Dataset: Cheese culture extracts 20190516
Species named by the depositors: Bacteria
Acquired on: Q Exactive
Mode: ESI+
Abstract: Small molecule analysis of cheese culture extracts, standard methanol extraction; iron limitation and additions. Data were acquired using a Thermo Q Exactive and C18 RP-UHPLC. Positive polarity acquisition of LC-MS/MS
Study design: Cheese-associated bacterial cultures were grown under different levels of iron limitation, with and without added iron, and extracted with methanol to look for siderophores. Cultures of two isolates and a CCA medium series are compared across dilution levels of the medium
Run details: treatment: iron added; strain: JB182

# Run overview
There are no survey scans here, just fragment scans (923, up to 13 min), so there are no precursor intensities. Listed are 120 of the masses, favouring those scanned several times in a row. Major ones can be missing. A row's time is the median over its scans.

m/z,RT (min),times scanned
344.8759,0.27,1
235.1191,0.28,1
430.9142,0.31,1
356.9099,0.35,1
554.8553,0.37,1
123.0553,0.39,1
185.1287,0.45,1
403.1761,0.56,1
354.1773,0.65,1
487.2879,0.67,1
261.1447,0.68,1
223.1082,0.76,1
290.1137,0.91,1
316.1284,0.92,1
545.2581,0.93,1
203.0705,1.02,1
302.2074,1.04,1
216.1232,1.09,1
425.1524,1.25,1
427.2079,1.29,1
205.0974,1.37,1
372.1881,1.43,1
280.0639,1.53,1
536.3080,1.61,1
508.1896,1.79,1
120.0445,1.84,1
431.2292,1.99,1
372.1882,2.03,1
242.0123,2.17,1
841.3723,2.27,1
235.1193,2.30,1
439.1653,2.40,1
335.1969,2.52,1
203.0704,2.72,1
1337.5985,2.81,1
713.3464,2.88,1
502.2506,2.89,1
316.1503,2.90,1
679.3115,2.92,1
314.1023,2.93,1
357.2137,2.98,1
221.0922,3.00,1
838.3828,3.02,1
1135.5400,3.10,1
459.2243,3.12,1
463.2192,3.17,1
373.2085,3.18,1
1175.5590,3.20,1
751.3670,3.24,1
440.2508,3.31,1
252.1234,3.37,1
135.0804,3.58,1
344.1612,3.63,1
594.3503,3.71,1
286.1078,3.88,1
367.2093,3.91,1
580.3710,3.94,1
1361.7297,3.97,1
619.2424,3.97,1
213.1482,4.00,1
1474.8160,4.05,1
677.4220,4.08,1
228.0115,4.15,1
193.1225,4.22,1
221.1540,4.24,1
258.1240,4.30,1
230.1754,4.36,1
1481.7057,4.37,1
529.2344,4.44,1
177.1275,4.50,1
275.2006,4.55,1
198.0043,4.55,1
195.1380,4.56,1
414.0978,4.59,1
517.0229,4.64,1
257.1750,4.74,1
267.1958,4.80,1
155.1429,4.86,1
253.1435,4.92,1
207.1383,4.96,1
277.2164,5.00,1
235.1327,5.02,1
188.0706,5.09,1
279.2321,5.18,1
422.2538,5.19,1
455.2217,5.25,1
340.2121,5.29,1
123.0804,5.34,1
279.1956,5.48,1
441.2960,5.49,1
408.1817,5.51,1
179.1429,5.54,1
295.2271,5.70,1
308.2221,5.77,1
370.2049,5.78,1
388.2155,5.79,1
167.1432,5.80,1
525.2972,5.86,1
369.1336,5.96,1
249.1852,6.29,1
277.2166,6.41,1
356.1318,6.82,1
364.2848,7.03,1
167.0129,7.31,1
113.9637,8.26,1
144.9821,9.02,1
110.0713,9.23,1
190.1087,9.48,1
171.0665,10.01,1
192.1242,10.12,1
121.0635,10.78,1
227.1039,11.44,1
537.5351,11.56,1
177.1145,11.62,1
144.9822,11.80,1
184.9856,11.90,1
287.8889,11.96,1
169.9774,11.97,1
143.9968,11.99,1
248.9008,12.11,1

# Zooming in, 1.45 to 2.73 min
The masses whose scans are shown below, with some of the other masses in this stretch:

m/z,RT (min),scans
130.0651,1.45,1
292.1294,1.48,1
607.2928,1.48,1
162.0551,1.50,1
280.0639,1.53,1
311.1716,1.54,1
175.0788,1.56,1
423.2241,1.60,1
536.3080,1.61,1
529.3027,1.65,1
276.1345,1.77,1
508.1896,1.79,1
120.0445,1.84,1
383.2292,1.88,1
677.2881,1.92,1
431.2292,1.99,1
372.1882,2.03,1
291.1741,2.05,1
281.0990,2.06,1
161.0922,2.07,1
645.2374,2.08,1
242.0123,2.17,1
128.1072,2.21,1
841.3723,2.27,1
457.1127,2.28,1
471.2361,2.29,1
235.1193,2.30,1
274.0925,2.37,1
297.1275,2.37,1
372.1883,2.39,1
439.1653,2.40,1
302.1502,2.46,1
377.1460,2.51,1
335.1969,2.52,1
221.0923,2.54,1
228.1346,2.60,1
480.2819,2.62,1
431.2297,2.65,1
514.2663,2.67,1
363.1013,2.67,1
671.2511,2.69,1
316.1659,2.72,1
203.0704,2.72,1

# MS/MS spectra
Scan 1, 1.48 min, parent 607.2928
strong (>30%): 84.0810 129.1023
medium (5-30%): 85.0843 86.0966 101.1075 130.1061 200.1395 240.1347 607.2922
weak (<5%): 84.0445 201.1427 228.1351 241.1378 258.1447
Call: Fragments with one fitting formula: 129.1023 C6H13N2O+, 101.1075 C5H13N2+, 86.0966 C5H12N+, 84.0810 C5H10N+. Often a marker: 84.0810 (lysine or pipecolate immonium); isomers are possible. Ranked ion formulas (unconfirmed): C24H43N6O12+ 0.09.

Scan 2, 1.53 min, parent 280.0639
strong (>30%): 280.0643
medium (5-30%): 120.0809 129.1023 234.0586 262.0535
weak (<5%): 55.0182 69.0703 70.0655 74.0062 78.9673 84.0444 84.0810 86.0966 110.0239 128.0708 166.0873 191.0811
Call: Ion formula probably C13H14NO4S+.
Peak assignments:
- m/z 69.0703 C5H9+
- m/z 70.0655 C4H8N+
- m/z 74.0062 C2H4NS+
- m/z 84.0810 C5H10N+ loss of C8H4O4S
- m/z 110.0239 C5H4NO2+ loss of C8H10O2S
- m/z 120.0809 C8H10N+ loss of C5H4O4S
- m/z 128.0708 C6H10NO2+ loss of C7H4O2S
- m/z 234.0586 C12H12NO2S+ loss of CH2O2
- m/z 262.0535 C13H12NO3S+ loss of H2O
- m/z 280.0643 C13H14NO4S+ (precursor)

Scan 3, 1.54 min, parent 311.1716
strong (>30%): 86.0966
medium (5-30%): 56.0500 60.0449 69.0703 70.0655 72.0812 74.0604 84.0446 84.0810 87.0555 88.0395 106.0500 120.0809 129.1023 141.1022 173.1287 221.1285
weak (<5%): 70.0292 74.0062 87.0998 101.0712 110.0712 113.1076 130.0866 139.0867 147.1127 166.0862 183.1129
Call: Ion formula probably C14H23N4O4+. Class: Carboxylic acids and derivatives.
Peak assignments:
- m/z 56.0500 C3H6N+
- m/z 60.0449 C2H6NO+
- m/z 69.0703 C5H9+
- m/z 70.0292 C3H4NO+
- m/z 70.0655 C4H8N+
- m/z 72.0812 C4H10N+
- m/z 74.0604 C3H8NO+
- m/z 84.0446 C4H6NO+
- m/z 84.0810 C5H10N+
- m/z 86.0966 C5H12N+
- m/z 87.0555 C3H7N2O+
- m/z 88.0395 C3H6NO2+
- m/z 101.0712 C4H9N2O+
- m/z 106.0500 C3H8NO3+
- m/z 120.0809 C8H10N+ loss of C6H13N3O4
- m/z 129.1023 C6H13N2O+ loss of C8H10N2O3
- m/z 130.0866 C6H12NO2+ loss of C8H11N3O2
- m/z 141.1022 C7H13N2O+ loss of C7H10N2O3
- m/z 173.1287 C8H17N2O2+ loss of C6H6N2O2
- m/z 183.1129 C9H15N2O2+ loss of C5H8N2O2
- m/z 221.1285 C12H17N2O2+ loss of C2H6N2O2

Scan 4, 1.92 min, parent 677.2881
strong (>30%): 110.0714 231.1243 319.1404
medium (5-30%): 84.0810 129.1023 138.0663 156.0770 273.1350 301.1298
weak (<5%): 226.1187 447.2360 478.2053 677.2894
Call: Fragments with one fitting formula: 156.0770 C6H10N3O2+, 138.0663 C6H8N3O+, 129.1023 C6H13N2O+, 110.0714 C5H8N3+, 84.0810 C5H10N+. Often a marker: 110.0714 (histidine immonium); isomers are possible. Ranked ion formulas (unconfirmed): C28H45N4O15+ 0.12.

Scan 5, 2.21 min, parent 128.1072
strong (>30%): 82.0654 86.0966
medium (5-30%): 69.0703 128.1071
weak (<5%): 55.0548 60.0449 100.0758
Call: Composition C7H14NO+; not identified further.
Peak assignments:
- m/z 60.0449 C2H6NO+ loss of C5H8
- m/z 69.0703 C5H9+ loss of C2H5NO
- m/z 82.0654 C5H8N+ loss of C2H6O
- m/z 86.0966 C5H12N+ loss of C2H2O
- m/z 128.1071 C7H14NO+ (precursor)

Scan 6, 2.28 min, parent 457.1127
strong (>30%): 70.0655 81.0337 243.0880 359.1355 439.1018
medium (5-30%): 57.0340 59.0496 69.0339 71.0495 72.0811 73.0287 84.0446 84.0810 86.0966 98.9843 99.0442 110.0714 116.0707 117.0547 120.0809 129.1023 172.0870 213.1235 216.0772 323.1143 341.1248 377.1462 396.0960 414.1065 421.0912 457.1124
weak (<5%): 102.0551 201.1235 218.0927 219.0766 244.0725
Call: C17H21N4O9P, [M+H]+: flavin mononucleotide or an isomer (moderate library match). C(C(O)C(O)C(O)COP(=O)(O)O)n1c2nc(=O)[nH]c(=O)c-2nc2cc(C)c(C)cc21. Belongs to Flavin nucleotides.
Peak assignments:
- m/z 57.0340 C3H5O+
- m/z 59.0496 C3H7O+
- m/z 69.0339 C4H5O+
- m/z 70.0655 C4H8N+
- m/z 71.0495 C4H7O+
- m/z 72.0811 C4H10N+
- m/z 81.0337 C5H5O+
- m/z 84.0810 C5H10N+
- m/z 98.9843 H4O4P+
- m/z 99.0442 C5H7O2+
- m/z 116.0707 C5H10NO2+
- m/z 117.0547 C5H9O3+
- m/z 172.0870 C10H10N3+
- m/z 216.0772 C11H10N3O2+
- m/z 243.0880 C12H11N4O2+
- m/z 359.1355 C17H19N4O5+ loss of H3PO4
- m/z 377.1462 C17H21N4O6+ loss of HPO3
- m/z 396.0960 C16H19N3O7P+ loss of CH3NO2
- m/z 414.1065 C16H21N3O8P+ loss of HNCO
- m/z 421.0912 C17H18N4O7P+ loss of 2 H2O
- m/z 439.1018 C17H20N4O8P+ loss of H2O
- m/z 457.1124 C17H22N4O9P+ (precursor)

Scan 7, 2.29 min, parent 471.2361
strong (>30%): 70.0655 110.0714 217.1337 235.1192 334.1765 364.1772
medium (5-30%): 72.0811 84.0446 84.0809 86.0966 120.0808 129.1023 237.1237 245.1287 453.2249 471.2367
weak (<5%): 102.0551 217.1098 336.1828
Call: Ion C23H31N6O5+, likely [M+H]+ of C23H30N6O5; structure open. Class: Polypeptides.
Peak assignments:
- m/z 70.0655 C4H8N+
- m/z 72.0811 C4H10N+
- m/z 84.0446 C4H6NO+
- m/z 84.0809 C5H10N+
- m/z 86.0966 C5H12N+
- m/z 110.0714 C5H8N3+
- m/z 120.0808 C8H10N+
- m/z 129.1023 C6H13N2O+
- m/z 217.1337 C13H17N2O+
- m/z 235.1192 C11H15N4O2+
- m/z 237.1237 C12H17N2O3+
- m/z 245.1287 C14H17N2O2+
- m/z 334.1765 C17H24N3O4+ loss of C6H7N3O
- m/z 364.1772 C20H22N5O2+ loss of C3H9NO3
- m/z 453.2249 C23H29N6O4+ loss of H2O
- m/z 471.2367 C23H31N6O5+ (precursor)
Possible structures for C23H30N6O5 [M+H]+ (probability):
- CC(NC(=O)C(Cc1ccccc1)NC(=O)C1CCCN1C(=O)C(N)Cc1cnc[nH]1)C(=O)O (in silico): 0.21
- none of these: 0.79

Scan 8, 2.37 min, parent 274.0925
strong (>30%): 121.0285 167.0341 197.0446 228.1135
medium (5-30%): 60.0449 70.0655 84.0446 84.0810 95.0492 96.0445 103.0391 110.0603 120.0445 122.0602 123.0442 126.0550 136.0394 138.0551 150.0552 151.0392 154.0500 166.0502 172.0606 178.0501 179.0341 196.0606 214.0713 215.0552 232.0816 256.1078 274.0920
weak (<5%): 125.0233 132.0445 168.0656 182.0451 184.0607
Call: Ion C11H16NO7+, likely [M+H-2H2O]+ of C11H19NO9; structure open. Class: Organooxygen compounds.
Peak assignments:
- m/z 60.0449 C2H6NO+
- m/z 70.0655 C4H8N+
- m/z 84.0446 C4H6NO+ loss of C7H10O6
- m/z 84.0810 C5H10N+ loss of C6H6O7
- m/z 95.0492 C6H7O+ loss of C5H9NO6
- m/z 96.0445 C5H6NO+ loss of C6H10O6
- m/z 103.0391 C4H7O3+ loss of C7H9NO4
- m/z 110.0603 C6H8NO+ loss of C5H8O6
- m/z 120.0445 C7H6NO+ loss of C4H10O6
- m/z 121.0285 C7H5O2+ loss of C4H11NO5
- m/z 122.0602 C7H8NO+ loss of C4H8O6
- m/z 123.0442 C7H7O2+ loss of C4H9NO5
- m/z 125.0233 C6H5O3+ loss of C5H11NO4
- m/z 126.0550 C6H8NO2+ loss of C5H8O5
- m/z 132.0445 C8H6NO+
- m/z 136.0394 C7H6NO2+ loss of C4H10O5
- m/z 138.0551 C7H8NO2+ loss of C4H8O5
- m/z 150.0552 C8H8NO2+ loss of C3H8O5
- m/z 151.0392 C8H7O3+ loss of C3H9NO4
- m/z 154.0500 C7H8NO3+ loss of C4H8O4
- m/z 166.0502 C8H8NO3+ loss of C3H8O4
- m/z 167.0341 C8H7O4+ loss of C3H9NO3
- m/z 168.0656 C8H10NO3+ loss of C3H6O4
- m/z 172.0606 C7H10NO4+ loss of C4H6O3
- m/z 178.0501 C9H8NO3+
- m/z 179.0341 C9H7O4+
- m/z 182.0451 C8H8NO4+ loss of C3H8O3
- m/z 184.0607 C8H10NO4+ loss of C3H6O3
- m/z 196.0606 C9H10NO4+ loss of C2H6O3
- m/z 197.0446 C9H9O5+ loss of C2H7NO2
- m/z 214.0713 C9H12NO5+ loss of C2H4O2
- m/z 215.0552 C9H11O6+ loss of C2H5NO
- m/z 232.0816 C9H14NO6+ loss of C2H2O
- m/z 274.0920 C11H16NO7+ (precursor)

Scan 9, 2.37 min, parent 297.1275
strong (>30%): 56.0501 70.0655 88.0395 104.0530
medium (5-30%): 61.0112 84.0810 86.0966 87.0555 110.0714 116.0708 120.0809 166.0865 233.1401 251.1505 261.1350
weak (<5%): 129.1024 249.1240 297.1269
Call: Level 3: C14H20N2O3S | [M+H]+ | H-Met-Phe-OH or isomer | CSCCC(N)C(=O)NC(Cc1ccccc1)C(=O)O. Compound class: Organic acids and derivatives > Carboxylic acids and derivatives.
Peak assignments:
- m/z 56.0501 C3H6N+
- m/z 61.0112 C2H5S+
- m/z 70.0655 C4H8N+
- m/z 84.0810 C5H10N+
- m/z 86.0966 C5H12N+
- m/z 104.0530 C4H10NS+ loss of C10H11NO3
- m/z 116.0708 C5H10NO2+ loss of C9H11NOS
- m/z 120.0809 C8H10N+ loss of C6H11NO3S
- m/z 166.0865 C9H12NO2+ loss of C5H9NOS
- m/z 249.1240 C13H17N2O3+ loss of CH4S
- m/z 297.1269 C14H21N2O3S+ (precursor)

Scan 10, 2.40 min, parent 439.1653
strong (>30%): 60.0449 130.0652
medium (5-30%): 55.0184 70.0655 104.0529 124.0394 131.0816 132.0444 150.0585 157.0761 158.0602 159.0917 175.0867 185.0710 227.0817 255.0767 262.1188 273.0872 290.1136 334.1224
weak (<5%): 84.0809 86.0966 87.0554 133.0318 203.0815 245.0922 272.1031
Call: Ion C19H27N4O6S+, likely [M+H]+ of C19H26N4O6S; structure open. Class: Carboxylic acids and derivatives.
Peak assignments:
- m/z 55.0184 C3H3O+
- m/z 60.0449 C2H6NO+
- m/z 70.0655 C4H8N+
- m/z 87.0554 C3H7N2O+
- m/z 104.0529 C4H10NS+
- m/z 124.0394 C6H6NO2+
- m/z 130.0652 C9H8N+
- m/z 131.0816 C5H11N2O2+
- m/z 132.0444 C8H6NO+
- m/z 150.0585 C5H12NO2S+
- m/z 157.0761 C10H9N2+
- m/z 158.0602 C10H8NO+
- m/z 159.0917 C10H11N2+
- m/z 175.0867 C10H11N2O+
- m/z 203.0815 C11H11N2O2+
- m/z 262.1188 C13H16N3O3+ loss of C6H11NO3S
- m/z 272.1031 C14H14N3O3+ loss of C5H13NO3S
- m/z 290.1136 C14H16N3O4+ loss of C5H11NO2S
- m/z 334.1224 C16H20N3O3S+ loss of C3H7NO3
Possible structures for C19H26N4O6S [M+H]+ (probability):
- CSCCC(NC(=O)C(CC1(O)C=Nc2ccccc21)NC(=O)C(N)CO)C(=O)O (in silico): 0.12
- none of these: 0.88

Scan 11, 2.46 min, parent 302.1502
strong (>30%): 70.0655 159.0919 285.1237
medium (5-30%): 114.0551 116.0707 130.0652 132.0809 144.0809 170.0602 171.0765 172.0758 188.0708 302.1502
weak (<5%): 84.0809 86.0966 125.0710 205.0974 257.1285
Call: [M+H]+ of C16H19N3O3. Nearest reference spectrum trp-pro, C1CCN(C(=O)C(N)Cc2c[nH]c3ccccc23)C1C(=O)O; the fit is partial, so an isomer is as likely. Belongs to Organic acids and derivatives / Carboxylic acids and derivatives.
Peak assignments:
- m/z 132.0809 C9H10N+ loss of C7H10N2O3
- m/z 144.0809 C10H10N+ loss of C6H10N2O3
- m/z 159.0919 C10H11N2+ loss of C6H9NO3
- m/z 170.0602 C11H8NO+ loss of C5H12N2O2
- m/z 257.1285 C15H17N2O2+ loss of CH3NO
- m/z 285.1237 C16H17N2O3+ loss of NH3
- m/z 302.1502 C16H20N3O3+ (precursor)

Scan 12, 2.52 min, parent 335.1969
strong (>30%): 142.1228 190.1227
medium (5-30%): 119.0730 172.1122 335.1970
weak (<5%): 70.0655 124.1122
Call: Ion C18H27N2O4+, likely [M+H]+ of C18H26N2O4; structure open. Class: Carboxylic acids and derivatives.
Peak assignments:
- m/z 70.0655 C4H8N+
- m/z 119.0730 C8H9N+•
- m/z 142.1228 C8H16NO+ loss of C10H11NO3
- m/z 172.1122 C12H14N+ loss of C6H13NO4
- m/z 190.1227 C12H16NO+ loss of C6H11NO3
- m/z 335.1970 C18H27N2O4+ (precursor)
Possible structures for C18H26N2O4 [M+H]+ (probability):
- CC(=O)C(C)NC(Cc1ccccc1)C(=O)NC(C(=O)O)C(C)C (in silico): 0.14
- none of these: 0.86

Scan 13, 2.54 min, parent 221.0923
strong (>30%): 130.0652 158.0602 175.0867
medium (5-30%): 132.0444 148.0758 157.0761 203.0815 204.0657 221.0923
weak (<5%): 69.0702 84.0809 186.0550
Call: Composition C11H13N2O3+; not identified further. Class: Indoles and derivatives.
Peak assignments:
- m/z 84.0809 C5H10N+ loss of C6H3NO3
- m/z 130.0652 C9H8N+ loss of C2H5NO3
- m/z 132.0444 C8H6NO+ loss of C3H7NO2
- m/z 148.0758 C9H10NO+ loss of C2H3NO2
- m/z 157.0761 C10H9N2+ loss of CH2O2 + H2O
- m/z 158.0602 C10H8NO+ loss of CH5NO2
- m/z 175.0867 C10H11N2O+ loss of CH2O2
- m/z 186.0550 C11H8NO2+ loss of H2O + NH3
- m/z 203.0815 C11H11N2O2+ loss of H2O
- m/z 204.0657 C11H10NO3+ loss of NH3
- m/z 221.0923 C11H13N2O3+ (precursor)

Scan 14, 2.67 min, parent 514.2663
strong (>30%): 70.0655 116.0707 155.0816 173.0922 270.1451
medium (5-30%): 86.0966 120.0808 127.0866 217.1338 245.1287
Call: Composition C26H36N5O6+; not identified further. Class: Polypeptides.
Peak assignments:
- m/z 70.0655 C4H8N+
- m/z 86.0966 C5H12N+
- m/z 116.0707 C5H10NO2+
- m/z 120.0808 C8H10N+
- m/z 127.0866 C6H11N2O+
- m/z 155.0816 C7H11N2O2+
- m/z 173.0922 C7H13N2O3+
- m/z 217.1338 C13H17N2O+
- m/z 245.1287 C14H17N2O2+
- m/z 270.1451 C12H20N3O4+

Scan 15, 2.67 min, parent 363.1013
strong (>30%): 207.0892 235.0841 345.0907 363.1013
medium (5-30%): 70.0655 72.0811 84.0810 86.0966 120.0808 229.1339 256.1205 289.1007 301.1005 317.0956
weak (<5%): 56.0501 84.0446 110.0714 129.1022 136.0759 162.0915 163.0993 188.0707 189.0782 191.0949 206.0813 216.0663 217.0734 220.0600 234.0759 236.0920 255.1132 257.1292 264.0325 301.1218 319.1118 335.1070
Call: Ion formula probably C17H19N2O5S+.
Peak assignments:
- m/z 56.0501 C3H6N+
- m/z 70.0655 C4H8N+
- m/z 72.0811 C4H10N+
- m/z 84.0446 C4H6NO+
- m/z 84.0810 C5H10N+
- m/z 86.0966 C5H12N+
- m/z 120.0808 C8H10N+
- m/z 129.1022 C6H13N2O+
- m/z 136.0759 C8H10NO+
- m/z 162.0915 C10H12NO+
- m/z 163.0993 C10H13NO+•
- m/z 188.0707 C11H10NO2+ loss of C6H9NO3S
- m/z 206.0813 C11H12NO3+ loss of C6H7NO2S
- m/z 207.0892 C11H13NO3+•
- m/z 216.0663 C12H10NO3+ loss of C5H9NO2S
- m/z 220.0600 C11H10NO4+ loss of C6H9NOS
- m/z 229.1339 C14H17N2O+ loss of C3H2O4S
- m/z 234.0759 C12H12NO4+ loss of C5H7NOS
- m/z 235.0841 C12H13NO4+•
- m/z 236.0920 C12H14NO4+ loss of C5H5NOS
- m/z 255.1132 C15H15N2O2+ loss of C2H4O3S
- m/z 256.1205 C15H16N2O2+•
- m/z 257.1292 C15H17N2O2+ loss of C2H2O3S
- m/z 264.0325 C12H10NO4S+ loss of C5H9NO
- m/z 289.1007 C15H17N2O2S+ loss of C2H2O3
- m/z 301.1005 C16H17N2O2S+ loss of CH2O3
- m/z 317.0956 C16H17N2O3S+ loss of CH2O2
- m/z 319.1118 C16H19N2O3S+ loss of CO2
- m/z 335.1070 C16H19N2O4S+ loss of CO
- m/z 345.0907 C17H17N2O4S+ loss of H2O
- m/z 363.1013 C17H19N2O5S+ (precursor)

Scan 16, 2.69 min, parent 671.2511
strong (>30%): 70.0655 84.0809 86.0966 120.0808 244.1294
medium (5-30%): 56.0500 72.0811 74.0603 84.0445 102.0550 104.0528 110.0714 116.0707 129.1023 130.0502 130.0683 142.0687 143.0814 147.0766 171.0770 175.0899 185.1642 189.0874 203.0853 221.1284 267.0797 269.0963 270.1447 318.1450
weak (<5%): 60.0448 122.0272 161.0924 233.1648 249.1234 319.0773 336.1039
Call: Fragments with one fitting formula: 171.0770 C7H11N2O3+, 147.0766 C5H11N2O3+, 143.0814 C6H11N2O2+, 130.0502 C5H8NO3+, 129.1023 C6H13N2O+, 120.0808 C8H10N+, 116.0707 C5H10NO2+, 110.0714 C5H8N3+, 102.0550 C4H8NO2+, 86.0966 C5H12N+, 84.0809 C5H10N+, 84.0445 C4H6NO+, 74.0603 C3H8NO+, 72.0811 C4H10N+, 70.0655 C4H8N+, 56.0500 C3H6N+. Often a marker: 120.0808 (phenylalanine immonium), 86.0966 (leucine or isoleucine immonium), 84.0809 (lysine or pipecolate immonium); isomers are possible.

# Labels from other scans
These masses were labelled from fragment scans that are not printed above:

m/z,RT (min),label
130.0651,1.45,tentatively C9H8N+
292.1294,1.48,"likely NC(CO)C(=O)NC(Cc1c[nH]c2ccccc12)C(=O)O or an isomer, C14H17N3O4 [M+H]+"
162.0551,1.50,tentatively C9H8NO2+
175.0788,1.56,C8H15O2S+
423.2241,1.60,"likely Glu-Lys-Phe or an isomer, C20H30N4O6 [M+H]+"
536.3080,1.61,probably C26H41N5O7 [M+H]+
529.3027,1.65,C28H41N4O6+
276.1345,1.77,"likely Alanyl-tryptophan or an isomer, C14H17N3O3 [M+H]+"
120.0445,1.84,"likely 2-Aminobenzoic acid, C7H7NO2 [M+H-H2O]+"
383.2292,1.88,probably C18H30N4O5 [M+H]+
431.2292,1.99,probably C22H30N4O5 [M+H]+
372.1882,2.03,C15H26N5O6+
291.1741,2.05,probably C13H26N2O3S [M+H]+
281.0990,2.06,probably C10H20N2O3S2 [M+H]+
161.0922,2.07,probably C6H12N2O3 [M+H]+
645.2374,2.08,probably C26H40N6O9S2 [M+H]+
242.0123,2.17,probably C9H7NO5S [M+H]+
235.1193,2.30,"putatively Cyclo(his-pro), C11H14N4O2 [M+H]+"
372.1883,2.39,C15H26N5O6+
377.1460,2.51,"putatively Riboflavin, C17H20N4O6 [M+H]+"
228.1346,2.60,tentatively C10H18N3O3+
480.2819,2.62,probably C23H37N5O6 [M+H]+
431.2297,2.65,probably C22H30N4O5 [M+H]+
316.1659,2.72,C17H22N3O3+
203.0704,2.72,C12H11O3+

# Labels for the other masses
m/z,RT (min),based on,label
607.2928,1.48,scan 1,unlabelled
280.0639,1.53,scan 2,tentatively C13H14NO4S+
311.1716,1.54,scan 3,tentatively C14H23N4O4+
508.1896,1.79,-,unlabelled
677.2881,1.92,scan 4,unlabelled
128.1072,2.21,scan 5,C7H14NO+
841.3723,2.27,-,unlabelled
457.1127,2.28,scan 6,"tentatively flavin mononucleotide or an isomer, C17H21N4O9P [M+H]+"
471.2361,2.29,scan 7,probably C23H30N6O5 [M+H]+
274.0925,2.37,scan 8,probably C11H19NO9 [M+H-2H2O]+
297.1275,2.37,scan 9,"tentatively H-Met-Phe-OH or an isomer, C14H20N2O3S [M+H]+"
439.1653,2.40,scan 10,probably C19H26N4O6S [M+H]+
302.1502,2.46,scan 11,"tentatively trp-pro or an isomer, C16H19N3O3 [M+H]+"
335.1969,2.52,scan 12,probably C18H26N2O4 [M+H]+
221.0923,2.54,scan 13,C11H13N2O3+
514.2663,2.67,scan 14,C26H36N5O6+
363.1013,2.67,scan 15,tentatively C17H19N2O5S+
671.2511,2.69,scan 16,unlabelled